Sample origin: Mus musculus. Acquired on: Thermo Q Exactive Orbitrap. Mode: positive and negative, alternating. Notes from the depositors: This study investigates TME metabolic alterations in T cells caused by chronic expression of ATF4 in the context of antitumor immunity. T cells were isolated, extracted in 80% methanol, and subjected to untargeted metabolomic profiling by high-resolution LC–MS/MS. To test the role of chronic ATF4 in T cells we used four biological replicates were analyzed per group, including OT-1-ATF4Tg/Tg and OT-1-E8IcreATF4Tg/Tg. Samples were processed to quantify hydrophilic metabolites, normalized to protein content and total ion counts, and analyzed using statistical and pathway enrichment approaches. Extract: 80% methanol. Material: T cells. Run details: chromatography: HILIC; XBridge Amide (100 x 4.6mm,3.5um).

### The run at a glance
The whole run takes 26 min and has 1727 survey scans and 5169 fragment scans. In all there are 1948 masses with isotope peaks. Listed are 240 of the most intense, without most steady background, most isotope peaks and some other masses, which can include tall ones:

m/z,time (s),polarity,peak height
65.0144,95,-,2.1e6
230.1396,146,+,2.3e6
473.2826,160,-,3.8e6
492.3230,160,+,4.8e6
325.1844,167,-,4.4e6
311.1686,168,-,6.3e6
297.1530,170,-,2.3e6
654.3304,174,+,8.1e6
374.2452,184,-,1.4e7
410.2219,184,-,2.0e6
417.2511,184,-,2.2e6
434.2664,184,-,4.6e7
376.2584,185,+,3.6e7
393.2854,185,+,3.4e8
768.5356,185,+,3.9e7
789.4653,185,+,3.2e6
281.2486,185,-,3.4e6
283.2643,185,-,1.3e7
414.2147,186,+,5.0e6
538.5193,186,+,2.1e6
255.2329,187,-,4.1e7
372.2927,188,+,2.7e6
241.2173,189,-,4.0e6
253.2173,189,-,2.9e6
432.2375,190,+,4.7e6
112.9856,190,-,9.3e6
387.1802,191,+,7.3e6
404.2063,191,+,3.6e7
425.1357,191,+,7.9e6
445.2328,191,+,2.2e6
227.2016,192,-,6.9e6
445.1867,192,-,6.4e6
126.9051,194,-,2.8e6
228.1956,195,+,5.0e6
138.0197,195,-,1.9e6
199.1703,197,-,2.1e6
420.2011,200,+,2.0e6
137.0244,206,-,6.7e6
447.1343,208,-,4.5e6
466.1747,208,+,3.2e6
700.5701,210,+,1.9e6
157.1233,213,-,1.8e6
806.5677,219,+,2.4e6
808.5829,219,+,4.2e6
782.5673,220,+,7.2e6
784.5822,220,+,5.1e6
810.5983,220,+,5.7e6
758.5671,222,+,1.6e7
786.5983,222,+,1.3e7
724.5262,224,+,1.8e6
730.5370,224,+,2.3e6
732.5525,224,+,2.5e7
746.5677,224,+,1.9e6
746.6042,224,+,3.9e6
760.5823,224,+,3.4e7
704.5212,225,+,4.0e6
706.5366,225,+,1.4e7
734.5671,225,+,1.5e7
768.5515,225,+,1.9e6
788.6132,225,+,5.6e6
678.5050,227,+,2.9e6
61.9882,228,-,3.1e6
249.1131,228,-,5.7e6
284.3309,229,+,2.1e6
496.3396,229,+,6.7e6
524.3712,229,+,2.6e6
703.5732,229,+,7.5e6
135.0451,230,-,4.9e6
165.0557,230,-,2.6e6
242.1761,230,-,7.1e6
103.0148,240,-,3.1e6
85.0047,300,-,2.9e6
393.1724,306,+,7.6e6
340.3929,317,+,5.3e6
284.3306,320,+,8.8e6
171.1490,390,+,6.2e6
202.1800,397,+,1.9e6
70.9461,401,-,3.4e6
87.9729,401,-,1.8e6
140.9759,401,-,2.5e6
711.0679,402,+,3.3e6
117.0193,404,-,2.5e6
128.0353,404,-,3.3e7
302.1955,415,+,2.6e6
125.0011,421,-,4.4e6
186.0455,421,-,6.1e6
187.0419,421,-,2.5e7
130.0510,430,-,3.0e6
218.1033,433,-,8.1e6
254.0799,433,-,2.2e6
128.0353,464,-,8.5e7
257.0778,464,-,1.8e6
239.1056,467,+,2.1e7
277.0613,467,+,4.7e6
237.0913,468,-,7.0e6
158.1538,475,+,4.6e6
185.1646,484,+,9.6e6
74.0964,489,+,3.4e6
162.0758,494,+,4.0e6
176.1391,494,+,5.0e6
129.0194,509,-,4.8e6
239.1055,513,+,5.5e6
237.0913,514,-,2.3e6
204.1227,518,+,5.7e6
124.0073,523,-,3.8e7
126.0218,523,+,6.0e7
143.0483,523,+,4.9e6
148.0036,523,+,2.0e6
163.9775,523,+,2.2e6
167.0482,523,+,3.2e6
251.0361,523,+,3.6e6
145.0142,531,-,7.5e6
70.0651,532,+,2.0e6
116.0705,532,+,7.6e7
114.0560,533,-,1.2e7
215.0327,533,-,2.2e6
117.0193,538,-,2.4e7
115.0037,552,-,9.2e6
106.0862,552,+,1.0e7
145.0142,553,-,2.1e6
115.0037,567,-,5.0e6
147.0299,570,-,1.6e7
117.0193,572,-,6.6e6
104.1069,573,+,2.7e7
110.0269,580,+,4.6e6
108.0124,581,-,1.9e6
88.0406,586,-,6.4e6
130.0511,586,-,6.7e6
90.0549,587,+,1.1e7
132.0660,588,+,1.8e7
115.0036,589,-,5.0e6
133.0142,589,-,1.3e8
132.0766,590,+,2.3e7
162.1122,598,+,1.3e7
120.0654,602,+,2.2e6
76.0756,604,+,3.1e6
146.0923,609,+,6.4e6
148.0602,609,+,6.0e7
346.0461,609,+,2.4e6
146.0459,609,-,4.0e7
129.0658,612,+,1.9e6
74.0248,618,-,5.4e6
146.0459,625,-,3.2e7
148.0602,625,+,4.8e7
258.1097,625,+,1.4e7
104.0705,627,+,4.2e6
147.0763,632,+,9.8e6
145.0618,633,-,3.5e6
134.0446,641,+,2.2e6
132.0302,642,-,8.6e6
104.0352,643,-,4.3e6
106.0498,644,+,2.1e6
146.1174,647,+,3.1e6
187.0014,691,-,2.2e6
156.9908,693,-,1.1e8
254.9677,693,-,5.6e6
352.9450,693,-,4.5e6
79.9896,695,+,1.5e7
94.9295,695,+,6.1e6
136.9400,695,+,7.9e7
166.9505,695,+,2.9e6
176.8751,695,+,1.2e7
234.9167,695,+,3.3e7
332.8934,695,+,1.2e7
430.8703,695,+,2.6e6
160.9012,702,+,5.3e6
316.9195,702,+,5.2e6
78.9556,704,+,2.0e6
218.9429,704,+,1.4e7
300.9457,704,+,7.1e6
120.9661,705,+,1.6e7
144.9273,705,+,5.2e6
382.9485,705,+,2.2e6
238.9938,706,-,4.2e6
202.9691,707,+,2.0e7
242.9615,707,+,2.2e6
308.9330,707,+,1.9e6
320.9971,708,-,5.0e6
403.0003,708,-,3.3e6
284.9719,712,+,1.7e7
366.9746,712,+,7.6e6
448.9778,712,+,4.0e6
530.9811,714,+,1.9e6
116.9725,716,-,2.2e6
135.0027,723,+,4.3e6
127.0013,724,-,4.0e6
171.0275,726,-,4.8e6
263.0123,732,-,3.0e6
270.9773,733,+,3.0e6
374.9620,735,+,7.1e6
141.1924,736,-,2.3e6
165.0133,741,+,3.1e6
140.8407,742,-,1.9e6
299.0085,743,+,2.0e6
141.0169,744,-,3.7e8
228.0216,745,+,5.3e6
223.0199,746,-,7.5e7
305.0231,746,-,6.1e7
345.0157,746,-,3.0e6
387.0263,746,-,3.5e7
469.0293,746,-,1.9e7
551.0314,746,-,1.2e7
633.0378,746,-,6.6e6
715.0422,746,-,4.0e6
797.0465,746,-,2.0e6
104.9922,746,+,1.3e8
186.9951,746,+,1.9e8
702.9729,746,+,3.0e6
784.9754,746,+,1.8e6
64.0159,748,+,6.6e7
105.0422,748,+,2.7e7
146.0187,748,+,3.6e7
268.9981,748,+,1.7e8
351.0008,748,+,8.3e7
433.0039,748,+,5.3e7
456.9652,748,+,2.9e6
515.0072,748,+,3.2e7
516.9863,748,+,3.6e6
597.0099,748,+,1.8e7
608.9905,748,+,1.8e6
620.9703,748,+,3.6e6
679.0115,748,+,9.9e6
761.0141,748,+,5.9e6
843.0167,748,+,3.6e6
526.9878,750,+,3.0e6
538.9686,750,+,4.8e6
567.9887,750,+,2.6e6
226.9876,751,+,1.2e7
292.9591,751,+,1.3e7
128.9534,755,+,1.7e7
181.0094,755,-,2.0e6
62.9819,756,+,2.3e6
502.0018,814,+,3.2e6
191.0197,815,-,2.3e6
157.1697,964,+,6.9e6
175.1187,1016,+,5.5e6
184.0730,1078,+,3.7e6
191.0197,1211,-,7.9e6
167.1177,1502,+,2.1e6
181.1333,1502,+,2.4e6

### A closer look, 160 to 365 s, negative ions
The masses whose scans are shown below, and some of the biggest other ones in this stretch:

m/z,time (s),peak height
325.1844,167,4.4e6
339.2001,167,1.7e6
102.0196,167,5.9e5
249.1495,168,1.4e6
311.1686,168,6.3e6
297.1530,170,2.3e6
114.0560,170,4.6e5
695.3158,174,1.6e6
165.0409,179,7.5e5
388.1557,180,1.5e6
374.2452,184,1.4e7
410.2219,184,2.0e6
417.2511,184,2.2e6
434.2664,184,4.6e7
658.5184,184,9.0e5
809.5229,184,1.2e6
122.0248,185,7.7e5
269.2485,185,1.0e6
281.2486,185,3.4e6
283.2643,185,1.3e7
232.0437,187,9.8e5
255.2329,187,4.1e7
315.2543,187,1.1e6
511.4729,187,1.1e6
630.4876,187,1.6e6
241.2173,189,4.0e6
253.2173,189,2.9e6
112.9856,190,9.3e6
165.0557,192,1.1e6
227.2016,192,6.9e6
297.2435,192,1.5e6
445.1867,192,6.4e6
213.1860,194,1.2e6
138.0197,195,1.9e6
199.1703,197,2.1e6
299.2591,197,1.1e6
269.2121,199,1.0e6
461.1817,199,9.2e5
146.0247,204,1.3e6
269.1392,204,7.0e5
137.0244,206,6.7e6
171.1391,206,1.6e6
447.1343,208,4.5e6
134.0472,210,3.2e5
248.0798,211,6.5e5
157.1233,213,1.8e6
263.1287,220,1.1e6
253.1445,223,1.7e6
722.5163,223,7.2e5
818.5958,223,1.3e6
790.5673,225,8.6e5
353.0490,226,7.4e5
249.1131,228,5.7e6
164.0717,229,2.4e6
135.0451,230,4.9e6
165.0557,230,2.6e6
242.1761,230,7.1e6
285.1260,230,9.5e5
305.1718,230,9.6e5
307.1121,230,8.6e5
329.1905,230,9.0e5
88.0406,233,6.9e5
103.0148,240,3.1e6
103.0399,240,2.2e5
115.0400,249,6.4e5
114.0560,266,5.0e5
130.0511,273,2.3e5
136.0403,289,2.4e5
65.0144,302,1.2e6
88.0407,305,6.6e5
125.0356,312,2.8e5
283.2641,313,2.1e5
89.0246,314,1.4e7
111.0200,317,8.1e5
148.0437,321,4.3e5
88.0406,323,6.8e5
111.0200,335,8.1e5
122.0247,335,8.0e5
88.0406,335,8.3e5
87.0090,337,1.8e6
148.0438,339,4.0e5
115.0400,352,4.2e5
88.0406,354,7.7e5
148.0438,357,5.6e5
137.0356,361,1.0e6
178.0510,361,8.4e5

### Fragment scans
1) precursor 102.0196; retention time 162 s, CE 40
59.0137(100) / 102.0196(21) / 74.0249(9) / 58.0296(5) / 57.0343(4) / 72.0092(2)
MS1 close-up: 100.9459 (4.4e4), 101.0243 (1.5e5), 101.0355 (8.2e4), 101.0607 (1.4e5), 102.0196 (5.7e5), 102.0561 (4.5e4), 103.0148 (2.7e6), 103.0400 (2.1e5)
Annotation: C3H4NO3-; most likely C3H5NO3 as [M-H]-. No structure assigned. Confidence 0.99.
Peak assignments: 58.0296: C2H4NO-; 59.0137: C2H3O2-; 74.0249: C2H4NO2-; 102.0196: C3H4NO3- (precursor)
Chance of each structure for C3H5NO3 [M-H]-: N-formyl-N-hydroxyacetamide, CC(=O)N(O)C=O (0.15); N-formylglycine, O=CNCC(=O)O (0.09); 3-hydroxy-2-oxopropanamide, NC(=O)C(=O)CO (in silico) (0.03); not listed (0.73)

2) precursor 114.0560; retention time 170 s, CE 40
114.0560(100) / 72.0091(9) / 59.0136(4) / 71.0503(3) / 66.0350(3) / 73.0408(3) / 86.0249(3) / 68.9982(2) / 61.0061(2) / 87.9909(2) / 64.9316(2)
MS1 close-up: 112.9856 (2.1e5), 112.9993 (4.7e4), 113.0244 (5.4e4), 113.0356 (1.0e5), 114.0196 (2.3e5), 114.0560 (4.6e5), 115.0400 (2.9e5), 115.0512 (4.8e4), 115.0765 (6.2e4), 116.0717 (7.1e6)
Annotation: C5H8NO2-; most likely C5H9NO2 as [M-H]-. No structure assigned. Confidence 0.97.
Peak assignments: 59.0136: C2H3O2-; 66.0350: C4H4N-; 68.9982: C3HO2-; 71.0503: C4H7O-; 72.0091: C2H2NO2-; 86.0249: C3H4NO2-; 114.0560: C5H8NO2- (precursor)
Chance of each structure for C5H9NO2 [M-H]-: Proline, O=C(O)C1CCCN1 (0.18); 3-ethylaziridine-2-carboxylic acid, CCC1NC1C(=O)O (0.09); N-Allylglycine, C=CCNCC(=O)O (0.03); not listed (0.70)

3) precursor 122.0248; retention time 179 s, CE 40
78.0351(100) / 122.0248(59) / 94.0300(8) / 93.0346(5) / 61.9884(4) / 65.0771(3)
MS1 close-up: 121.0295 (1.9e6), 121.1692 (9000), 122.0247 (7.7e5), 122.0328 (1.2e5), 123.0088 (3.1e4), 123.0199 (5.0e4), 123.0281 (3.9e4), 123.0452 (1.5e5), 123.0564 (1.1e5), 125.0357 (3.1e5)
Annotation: Neutral losses: CO2 to 78.0351. Ranked ion formulas (unconfirmed): C6H4NO2-, score 0.70. Top candidate: [M-H]- of C6H5NO2. Under C6H4NO2-: peaks explained: 94.0300 C5H4NO-, 78.0351 C5H4N-.

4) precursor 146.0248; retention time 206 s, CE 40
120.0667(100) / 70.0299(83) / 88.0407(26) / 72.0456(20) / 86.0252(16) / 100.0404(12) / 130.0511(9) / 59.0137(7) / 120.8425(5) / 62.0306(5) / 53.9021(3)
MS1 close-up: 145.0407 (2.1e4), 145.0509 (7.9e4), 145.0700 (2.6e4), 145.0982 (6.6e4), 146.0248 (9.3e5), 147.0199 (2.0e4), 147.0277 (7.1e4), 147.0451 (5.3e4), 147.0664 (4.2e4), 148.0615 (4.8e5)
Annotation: By mass alone: 72.0456 C3H6NO-, 70.0299 C3H4NO-.

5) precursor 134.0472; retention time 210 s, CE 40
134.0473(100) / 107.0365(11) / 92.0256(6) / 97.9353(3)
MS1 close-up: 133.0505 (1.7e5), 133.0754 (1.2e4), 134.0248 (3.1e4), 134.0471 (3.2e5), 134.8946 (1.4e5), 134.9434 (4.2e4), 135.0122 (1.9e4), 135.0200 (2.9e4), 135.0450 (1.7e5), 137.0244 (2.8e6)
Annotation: Composition C5H4N5-; not identified further. Confidence 1.00.
Peak assignments: 92.0256: C4H2N3-; 107.0365: C4H3N4-; 134.0473: C5H4N5- (precursor)

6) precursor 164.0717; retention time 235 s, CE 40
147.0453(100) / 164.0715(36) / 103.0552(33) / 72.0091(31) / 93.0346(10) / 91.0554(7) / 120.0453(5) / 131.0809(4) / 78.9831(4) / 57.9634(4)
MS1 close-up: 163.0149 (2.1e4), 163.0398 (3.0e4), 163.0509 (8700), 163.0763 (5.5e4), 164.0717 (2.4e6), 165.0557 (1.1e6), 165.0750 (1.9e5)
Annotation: Phenylalanine, NC(Cc1ccccc1)C(=O)O or a close isomer (C9H11NO2, [M-H]-). Confidence 0.93. Class: Carboxylic acids and derivatives.
Peak assignments: 72.0091: C2H2NO2-; 91.0554: C7H7-; 93.0346: C6H5O-; 103.0552: C8H7-; 120.0453: C7H6NO-; 147.0453: C9H7O2-; 164.0715: C9H10NO2- (precursor)
Chance of each structure for C9H11NO2 [M-H]-: Phenylalanine, NC(Cc1ccccc1)C(=O)O (0.47); not listed (0.53)

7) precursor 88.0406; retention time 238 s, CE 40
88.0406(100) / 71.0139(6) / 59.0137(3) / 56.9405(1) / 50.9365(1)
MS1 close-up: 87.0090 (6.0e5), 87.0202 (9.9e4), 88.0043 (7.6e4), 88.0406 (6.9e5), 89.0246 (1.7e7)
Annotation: C3H6NO2-; most likely C3H7NO2 as [M-H]-. No structure assigned. Confidence 0.97.
Peak assignments: 59.0137: C2H3O2-; 71.0139: C3H3O2-; 88.0406: C3H6NO2- (precursor)
Chance of each structure for C3H7NO2 [M-H]-: beta-Alanine, NCCC(=O)O (0.11); Alanine, CC(N)C(=O)O (0.11); Lactamide, CC(O)C(N)=O (0.04); not listed (0.74)

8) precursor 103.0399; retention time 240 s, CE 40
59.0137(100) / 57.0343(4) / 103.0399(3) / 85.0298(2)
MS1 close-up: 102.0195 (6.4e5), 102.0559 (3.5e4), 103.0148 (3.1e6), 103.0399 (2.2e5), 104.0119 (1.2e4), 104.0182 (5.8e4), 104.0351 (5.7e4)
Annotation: Composition C4H7O3-; not identified further. Confidence 1.00.
Peak assignments: 57.0343: C3H5O-; 59.0137: C2H3O2-; 103.0399: C4H7O3- (precursor)

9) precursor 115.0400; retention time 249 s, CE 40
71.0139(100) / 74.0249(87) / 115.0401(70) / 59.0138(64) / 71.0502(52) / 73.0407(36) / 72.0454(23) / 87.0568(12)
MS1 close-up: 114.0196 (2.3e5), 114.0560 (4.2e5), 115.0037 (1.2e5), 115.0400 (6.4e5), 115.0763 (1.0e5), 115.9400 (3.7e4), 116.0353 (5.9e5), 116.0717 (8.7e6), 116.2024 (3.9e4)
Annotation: C5H7O3-; most likely C5H8O3 as [M-H]-. No structure assigned. Confidence 0.95.
Peak assignments: 59.0138: C2H3O2-; 71.0139: C3H3O2-; 71.0502: C4H7O-; 115.0401: C5H7O3- (precursor)
Chance of each structure for C5H8O3 [M-H]-: 5-oxopentanoate, O=CCCCC(=O)O (0.34); not listed (0.66)

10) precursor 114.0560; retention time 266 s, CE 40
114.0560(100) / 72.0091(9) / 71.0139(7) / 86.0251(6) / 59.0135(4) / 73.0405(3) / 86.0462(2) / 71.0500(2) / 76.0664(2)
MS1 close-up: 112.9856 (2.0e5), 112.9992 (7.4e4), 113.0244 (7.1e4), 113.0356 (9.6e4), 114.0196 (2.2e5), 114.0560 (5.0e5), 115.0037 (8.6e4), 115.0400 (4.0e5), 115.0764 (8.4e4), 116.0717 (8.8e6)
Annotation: C5H8NO2-; most likely C5H9NO2 as [M-H]-. No structure assigned. Confidence 0.89.
Peak assignments: 59.0135: C2H3O2-; 71.0139: C3H3O2-; 71.0500: C4H7O-; 72.0091: C2H2NO2-; 86.0251: C3H4NO2-; 114.0560: C5H8NO2- (precursor)
Chance of each structure for C5H9NO2 [M-H]-: 4-methylazetidine-2-carboxylic acid, CC1CC(C(=O)O)N1 (0.05); 2-hydroxypent-4-enamide, C=CCC(O)C(N)=O (0.05); Proline, O=C(O)C1CCCN1 (0.05); Allylglycine, C=CCC(N)C(=O)O (0.04); not listed (0.81)

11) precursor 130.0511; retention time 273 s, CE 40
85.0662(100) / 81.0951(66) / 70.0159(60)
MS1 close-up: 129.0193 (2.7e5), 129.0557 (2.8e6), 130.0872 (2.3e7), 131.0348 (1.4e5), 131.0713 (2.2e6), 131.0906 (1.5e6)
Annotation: Ion formula probably C5H8NO3-. The spectrum may be mixed.

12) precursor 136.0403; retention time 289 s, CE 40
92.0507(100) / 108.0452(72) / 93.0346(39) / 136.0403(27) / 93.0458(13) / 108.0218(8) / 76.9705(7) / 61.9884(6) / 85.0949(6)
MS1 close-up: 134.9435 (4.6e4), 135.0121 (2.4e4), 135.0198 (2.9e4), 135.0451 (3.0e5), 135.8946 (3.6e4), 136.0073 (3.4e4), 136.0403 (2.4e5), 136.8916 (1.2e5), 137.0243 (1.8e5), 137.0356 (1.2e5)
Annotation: C7H6NO2-; most likely C7H7NO2 as [M-H]-. No structure assigned. Confidence 0.96.
Peak assignments: 92.0507: C6H6N-; 93.0346: C6H5O-; 108.0452: C6H6NO-; 136.0403: C7H6NO2- (precursor)
Chance of each structure for C7H7NO2 [M-H]-: 2-Aminobenzoic acid, Nc1ccccc1C(=O)O (0.05); N-hydroxy-N-phenylformamide, O=CN(O)c1ccccc1 (0.03); 4-aminobenzoic acid, Nc1ccc(C(=O)O)cc1 (0.03); not listed (0.89)

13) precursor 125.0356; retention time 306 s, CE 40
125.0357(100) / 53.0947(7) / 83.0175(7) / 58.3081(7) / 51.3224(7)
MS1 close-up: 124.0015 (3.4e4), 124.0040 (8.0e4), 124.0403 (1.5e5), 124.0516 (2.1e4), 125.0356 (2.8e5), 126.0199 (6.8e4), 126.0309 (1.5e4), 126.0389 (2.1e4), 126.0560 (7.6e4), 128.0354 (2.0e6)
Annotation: Composition C5H5N2O2-; not identified further. A better scan would help confirm this.

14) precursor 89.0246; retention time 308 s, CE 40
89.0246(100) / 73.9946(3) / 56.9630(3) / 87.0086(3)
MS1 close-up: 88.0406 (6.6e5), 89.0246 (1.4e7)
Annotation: Ion formula probably C3H5O3-.

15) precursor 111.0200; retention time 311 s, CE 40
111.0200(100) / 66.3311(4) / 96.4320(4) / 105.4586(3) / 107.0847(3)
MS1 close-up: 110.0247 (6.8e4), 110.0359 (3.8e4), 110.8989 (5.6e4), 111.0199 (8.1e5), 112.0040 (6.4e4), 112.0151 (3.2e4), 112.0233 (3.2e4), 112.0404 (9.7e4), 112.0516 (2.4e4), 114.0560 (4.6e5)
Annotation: Composition C4H3N2O2-; not identified further. A better scan would help confirm this.

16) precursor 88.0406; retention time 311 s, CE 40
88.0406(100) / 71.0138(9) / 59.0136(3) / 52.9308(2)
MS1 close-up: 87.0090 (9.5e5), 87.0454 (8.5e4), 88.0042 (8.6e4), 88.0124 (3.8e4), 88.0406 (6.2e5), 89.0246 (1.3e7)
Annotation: C3H6NO2-; most likely C3H7NO2 as [M-H]-. No structure assigned. Confidence 0.82.
Peak assignments: 59.0136: C2H3O2-; 71.0138: C3H3O2-; 88.0406: C3H6NO2- (precursor)
Chance of each structure for C3H7NO2 [M-H]-: beta-Alanine, NCCC(=O)O (0.11); not listed (0.89)

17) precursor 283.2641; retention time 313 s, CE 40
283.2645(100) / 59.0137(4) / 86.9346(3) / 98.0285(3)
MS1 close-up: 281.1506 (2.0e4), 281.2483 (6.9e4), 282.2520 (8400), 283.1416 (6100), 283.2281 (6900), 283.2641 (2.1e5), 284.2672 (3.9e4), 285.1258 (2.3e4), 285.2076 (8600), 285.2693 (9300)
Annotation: C18H35O2-; most likely C18H36O2 as [M-H]-. No structure assigned.

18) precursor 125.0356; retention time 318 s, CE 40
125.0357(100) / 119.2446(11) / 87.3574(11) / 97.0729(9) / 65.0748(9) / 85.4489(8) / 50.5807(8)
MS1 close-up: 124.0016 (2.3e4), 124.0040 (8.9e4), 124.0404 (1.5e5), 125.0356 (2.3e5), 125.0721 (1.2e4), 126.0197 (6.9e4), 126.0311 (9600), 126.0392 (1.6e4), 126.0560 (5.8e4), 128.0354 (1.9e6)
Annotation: Ion formula probably C5H5N2O2-. A better scan would help confirm this.

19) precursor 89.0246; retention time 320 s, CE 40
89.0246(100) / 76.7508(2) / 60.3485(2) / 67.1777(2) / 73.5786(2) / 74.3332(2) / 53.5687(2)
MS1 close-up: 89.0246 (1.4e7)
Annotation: Composition C3H5O3-; not identified further. A better scan would help confirm this.

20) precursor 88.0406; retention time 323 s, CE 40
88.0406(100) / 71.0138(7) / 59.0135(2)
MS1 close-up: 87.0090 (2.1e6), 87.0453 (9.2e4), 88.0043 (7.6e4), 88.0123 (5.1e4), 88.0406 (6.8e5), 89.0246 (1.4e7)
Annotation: Tentatively Alanine, CC(N)C(=O)O or a related isomer (C3H7NO2, [M-H]-). Confidence 0.53. Class: Carboxylic acids and derivatives.
Peak assignments: 59.0135: C2H3O2-; 71.0138: C3H3O2-; 88.0406: C3H6NO2- (precursor)
Chance of each structure for C3H7NO2 [M-H]-: Alanine, CC(N)C(=O)O (0.41); beta-Alanine, NCCC(=O)O (0.06); not listed (0.53)

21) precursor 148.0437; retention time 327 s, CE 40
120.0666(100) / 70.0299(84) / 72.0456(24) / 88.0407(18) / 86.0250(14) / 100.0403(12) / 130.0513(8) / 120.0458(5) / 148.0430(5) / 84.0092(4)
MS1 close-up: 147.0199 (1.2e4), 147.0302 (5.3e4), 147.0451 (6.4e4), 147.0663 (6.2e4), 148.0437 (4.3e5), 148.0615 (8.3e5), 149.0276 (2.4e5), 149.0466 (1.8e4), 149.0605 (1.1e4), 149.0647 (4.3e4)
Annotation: Composition C5H10NO2S-; not identified further. Confidence 0.94. Class: Carboxylic acids and derivatives. The spectrum may be mixed.
Peak assignments: 70.0299: C3H4NO-; 72.0456: C3H6NO-; 84.0092: C3H2NO2-; 86.0250: C3H4NO2-; 88.0407: C3H6NO2-; 100.0403: C4H6NO2-; 148.0430: C5H10NO2S- (precursor)

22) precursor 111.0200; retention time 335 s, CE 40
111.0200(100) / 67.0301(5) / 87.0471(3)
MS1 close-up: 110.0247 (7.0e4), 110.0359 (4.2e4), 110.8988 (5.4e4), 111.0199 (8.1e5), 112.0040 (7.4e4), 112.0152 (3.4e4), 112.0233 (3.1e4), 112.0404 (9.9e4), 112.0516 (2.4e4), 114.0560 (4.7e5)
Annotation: Composition C4H3N2O2-; not identified further. A better scan would help confirm this. Confidence 0.98.
Peak assignments: 67.0301: C3H3N2-; 111.0200: C4H3N2O2- (precursor)

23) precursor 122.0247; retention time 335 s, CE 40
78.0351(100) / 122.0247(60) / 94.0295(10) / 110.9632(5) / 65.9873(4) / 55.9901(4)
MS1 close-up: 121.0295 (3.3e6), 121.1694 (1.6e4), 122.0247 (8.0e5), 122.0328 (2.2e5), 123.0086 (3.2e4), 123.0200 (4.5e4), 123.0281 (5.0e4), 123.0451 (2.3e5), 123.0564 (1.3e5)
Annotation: Neutral losses: CO to 94.0295, CO2 to 78.0351. Ranked ion formulas (unconfirmed): C6H4NO2-, score 0.89. Top candidate: [M-H]- of C6H5NO2. Under C6H4NO2-: peaks explained: 94.0295 C5H4NO-, 78.0351 C5H4N-.

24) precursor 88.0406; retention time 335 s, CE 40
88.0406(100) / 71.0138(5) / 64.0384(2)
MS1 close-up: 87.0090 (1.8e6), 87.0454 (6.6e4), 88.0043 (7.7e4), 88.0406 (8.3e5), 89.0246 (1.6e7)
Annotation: Tentatively Alanine, CC(N)C(=O)O (C3H7NO2, [M-H]-). Confidence 0.63.
Peak assignments: 71.0138: C3H3O2-; 88.0406: C3H6NO2- (precursor)
Chance of each structure for C3H7NO2 [M-H]-: Alanine, CC(N)C(=O)O (0.63); Lactamide, CC(O)C(N)=O (0.20); beta-Alanine, NCCC(=O)O (0.06); not listed (0.11)

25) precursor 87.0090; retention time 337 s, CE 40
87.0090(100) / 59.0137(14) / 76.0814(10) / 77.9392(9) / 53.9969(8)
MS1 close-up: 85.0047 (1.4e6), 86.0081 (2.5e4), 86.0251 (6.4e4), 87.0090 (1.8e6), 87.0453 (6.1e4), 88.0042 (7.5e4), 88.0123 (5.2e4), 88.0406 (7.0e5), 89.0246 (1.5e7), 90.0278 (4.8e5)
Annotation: Ion formula probably C3H3O3-.

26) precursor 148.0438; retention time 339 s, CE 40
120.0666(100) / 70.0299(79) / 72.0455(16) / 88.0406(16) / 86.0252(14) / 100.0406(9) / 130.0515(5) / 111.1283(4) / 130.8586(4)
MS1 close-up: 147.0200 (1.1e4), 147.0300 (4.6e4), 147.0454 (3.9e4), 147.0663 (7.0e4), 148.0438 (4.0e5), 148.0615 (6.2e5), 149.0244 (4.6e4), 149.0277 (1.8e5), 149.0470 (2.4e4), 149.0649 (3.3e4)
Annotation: Composition C5H10NO2S-; not identified further. Confidence 0.94. Class: Carboxylic acids and derivatives. The spectrum may be mixed.
Peak assignments: 70.0299: C3H4NO-; 72.0455: C3H6NO-; 86.0252: C3H4NO2-; 88.0406: C3H6NO2-; 100.0406: C4H6NO2-

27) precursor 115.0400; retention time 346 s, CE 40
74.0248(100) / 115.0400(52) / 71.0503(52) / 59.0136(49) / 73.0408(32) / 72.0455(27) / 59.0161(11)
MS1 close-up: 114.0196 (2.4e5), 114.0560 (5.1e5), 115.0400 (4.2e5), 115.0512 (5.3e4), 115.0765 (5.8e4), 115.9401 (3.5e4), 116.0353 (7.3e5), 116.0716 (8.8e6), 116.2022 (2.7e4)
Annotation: C5H7O3-; most likely C5H8O3 as [M-H]-. No structure assigned.

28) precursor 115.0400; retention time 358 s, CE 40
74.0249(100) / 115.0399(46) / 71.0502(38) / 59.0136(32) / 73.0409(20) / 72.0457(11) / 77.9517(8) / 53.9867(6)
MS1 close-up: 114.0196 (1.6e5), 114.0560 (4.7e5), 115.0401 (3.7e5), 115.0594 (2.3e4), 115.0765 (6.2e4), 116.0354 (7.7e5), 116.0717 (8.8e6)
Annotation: C5H7O3-; most likely C5H8O3 as [M-H]-. No structure assigned.

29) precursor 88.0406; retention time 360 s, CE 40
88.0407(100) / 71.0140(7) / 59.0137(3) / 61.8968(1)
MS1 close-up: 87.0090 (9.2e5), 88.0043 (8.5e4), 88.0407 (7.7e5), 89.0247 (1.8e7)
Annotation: C3H6NO2-; most likely C3H7NO2 as [M-H]-. No structure assigned. Confidence 0.70.
Peak assignments: 59.0137: C2H3O2-; 71.0140: C3H3O2-; 88.0407: C3H6NO2- (precursor)
Chance of each structure for C3H7NO2 [M-H]-: Alanine, CC(N)C(=O)O (0.05); beta-Alanine, NCCC(=O)O (0.05); not listed (0.90)

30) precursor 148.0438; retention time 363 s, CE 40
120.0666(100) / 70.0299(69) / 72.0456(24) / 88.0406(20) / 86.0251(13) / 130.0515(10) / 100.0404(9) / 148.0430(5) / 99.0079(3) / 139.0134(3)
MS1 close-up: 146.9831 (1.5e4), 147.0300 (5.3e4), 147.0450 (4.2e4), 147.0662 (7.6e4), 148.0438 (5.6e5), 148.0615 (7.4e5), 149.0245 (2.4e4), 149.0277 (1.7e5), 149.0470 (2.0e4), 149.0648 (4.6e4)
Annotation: Composition C5H10NO2S-; not identified further. Confidence 0.94. Class: Carboxylic acids and derivatives. The spectrum may be mixed.
Peak assignments: 70.0299: C3H4NO-; 72.0456: C3H6NO-; 86.0251: C3H4NO2-; 88.0406: C3H6NO2-; 100.0404: C4H6NO2-; 148.0430: C5H10NO2S- (precursor)

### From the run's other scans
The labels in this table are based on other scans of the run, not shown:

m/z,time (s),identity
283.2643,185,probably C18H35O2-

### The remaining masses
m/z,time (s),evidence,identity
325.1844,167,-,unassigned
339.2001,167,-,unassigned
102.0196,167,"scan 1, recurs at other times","probably C3H5NO3 [M-H]- (perhaps background, or a peak's tail)"
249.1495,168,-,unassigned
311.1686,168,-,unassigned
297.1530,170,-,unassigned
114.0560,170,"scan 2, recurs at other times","probably C5H9NO2 [M-H]- (perhaps background, or a peak's tail)"
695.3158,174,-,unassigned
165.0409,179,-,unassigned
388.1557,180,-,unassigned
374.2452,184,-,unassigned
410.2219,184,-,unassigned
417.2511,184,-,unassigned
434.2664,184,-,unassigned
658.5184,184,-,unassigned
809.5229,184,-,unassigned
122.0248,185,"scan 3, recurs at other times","unassigned (perhaps background, or a peak's tail)"
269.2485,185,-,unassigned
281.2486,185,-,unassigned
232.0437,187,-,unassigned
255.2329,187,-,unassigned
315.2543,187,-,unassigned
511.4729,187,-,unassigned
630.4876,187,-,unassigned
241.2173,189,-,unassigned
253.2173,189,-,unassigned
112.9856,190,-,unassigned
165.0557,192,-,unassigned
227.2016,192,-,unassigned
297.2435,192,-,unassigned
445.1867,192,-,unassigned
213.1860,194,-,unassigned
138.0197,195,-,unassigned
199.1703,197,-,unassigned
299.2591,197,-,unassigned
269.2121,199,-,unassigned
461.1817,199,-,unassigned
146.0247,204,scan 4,unassigned
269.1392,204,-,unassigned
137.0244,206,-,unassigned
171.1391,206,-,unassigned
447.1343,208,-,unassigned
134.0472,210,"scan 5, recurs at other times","C5H4N5- (perhaps background, or a peak's tail)"
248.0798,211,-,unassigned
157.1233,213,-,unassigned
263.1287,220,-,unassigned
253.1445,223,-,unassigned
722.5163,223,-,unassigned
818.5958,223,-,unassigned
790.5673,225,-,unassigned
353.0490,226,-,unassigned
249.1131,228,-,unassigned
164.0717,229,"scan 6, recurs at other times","Phenylalanine or an isomer, C9H11NO2 [M-H]- (perhaps background, or a peak's tail)"
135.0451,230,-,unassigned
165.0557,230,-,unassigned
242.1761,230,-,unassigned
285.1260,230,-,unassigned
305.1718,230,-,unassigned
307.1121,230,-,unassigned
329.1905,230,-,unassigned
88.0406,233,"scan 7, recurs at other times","probably C3H7NO2 [M-H]- (perhaps background, or a peak's tail)"
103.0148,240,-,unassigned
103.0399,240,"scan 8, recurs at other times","C4H7O3- (perhaps background, or a peak's tail)"
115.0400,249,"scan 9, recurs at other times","probably C5H8O3 [M-H]- (perhaps background, or a peak's tail)"
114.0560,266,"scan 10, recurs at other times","probably C5H9NO2 [M-H]- (perhaps background, or a peak's tail)"
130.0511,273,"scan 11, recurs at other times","tentatively C5H8NO3- (the spectrum may be mixed) (perhaps background, or a peak's tail)"
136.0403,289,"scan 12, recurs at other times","probably C7H7NO2 [M-H]- (perhaps background, or a peak's tail)"
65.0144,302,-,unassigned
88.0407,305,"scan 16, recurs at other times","probably C3H7NO2 [M-H]- (perhaps background, or a peak's tail)"
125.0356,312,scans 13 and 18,probably C5H5N2O2-
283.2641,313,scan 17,probably C18H36O2 [M-H]-
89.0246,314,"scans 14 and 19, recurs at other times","tentatively C3H5O3- (perhaps background, or a peak's tail)"
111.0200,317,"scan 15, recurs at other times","probably C4H3N2O2- (perhaps background, or a peak's tail)"
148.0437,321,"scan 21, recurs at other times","C5H10NO2S- (the spectrum may be mixed) (perhaps background, or a peak's tail)"
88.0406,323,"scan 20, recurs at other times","tentatively Alanine or an isomer, C3H7NO2 [M-H]- (perhaps background, or a peak's tail)"
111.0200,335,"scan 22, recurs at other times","probably C4H3N2O2- (perhaps background, or a peak's tail)"
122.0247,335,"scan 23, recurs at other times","unassigned (perhaps background, or a peak's tail)"
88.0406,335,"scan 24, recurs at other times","tentatively Alanine, C3H7NO2 [M-H]- (perhaps background, or a peak's tail)"
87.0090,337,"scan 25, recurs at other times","tentatively C3H3O3- (perhaps background, or a peak's tail)"
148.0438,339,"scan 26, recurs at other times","C5H10NO2S- (the spectrum may be mixed) (perhaps background, or a peak's tail)"
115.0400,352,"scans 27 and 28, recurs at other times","probably C5H8O3 [M-H]- (perhaps background, or a peak's tail)"
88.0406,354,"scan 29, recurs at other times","probably C3H7NO2 [M-H]- (perhaps background, or a peak's tail)"
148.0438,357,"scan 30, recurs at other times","C5H10NO2S- (the spectrum may be mixed) (perhaps background, or a peak's tail)"
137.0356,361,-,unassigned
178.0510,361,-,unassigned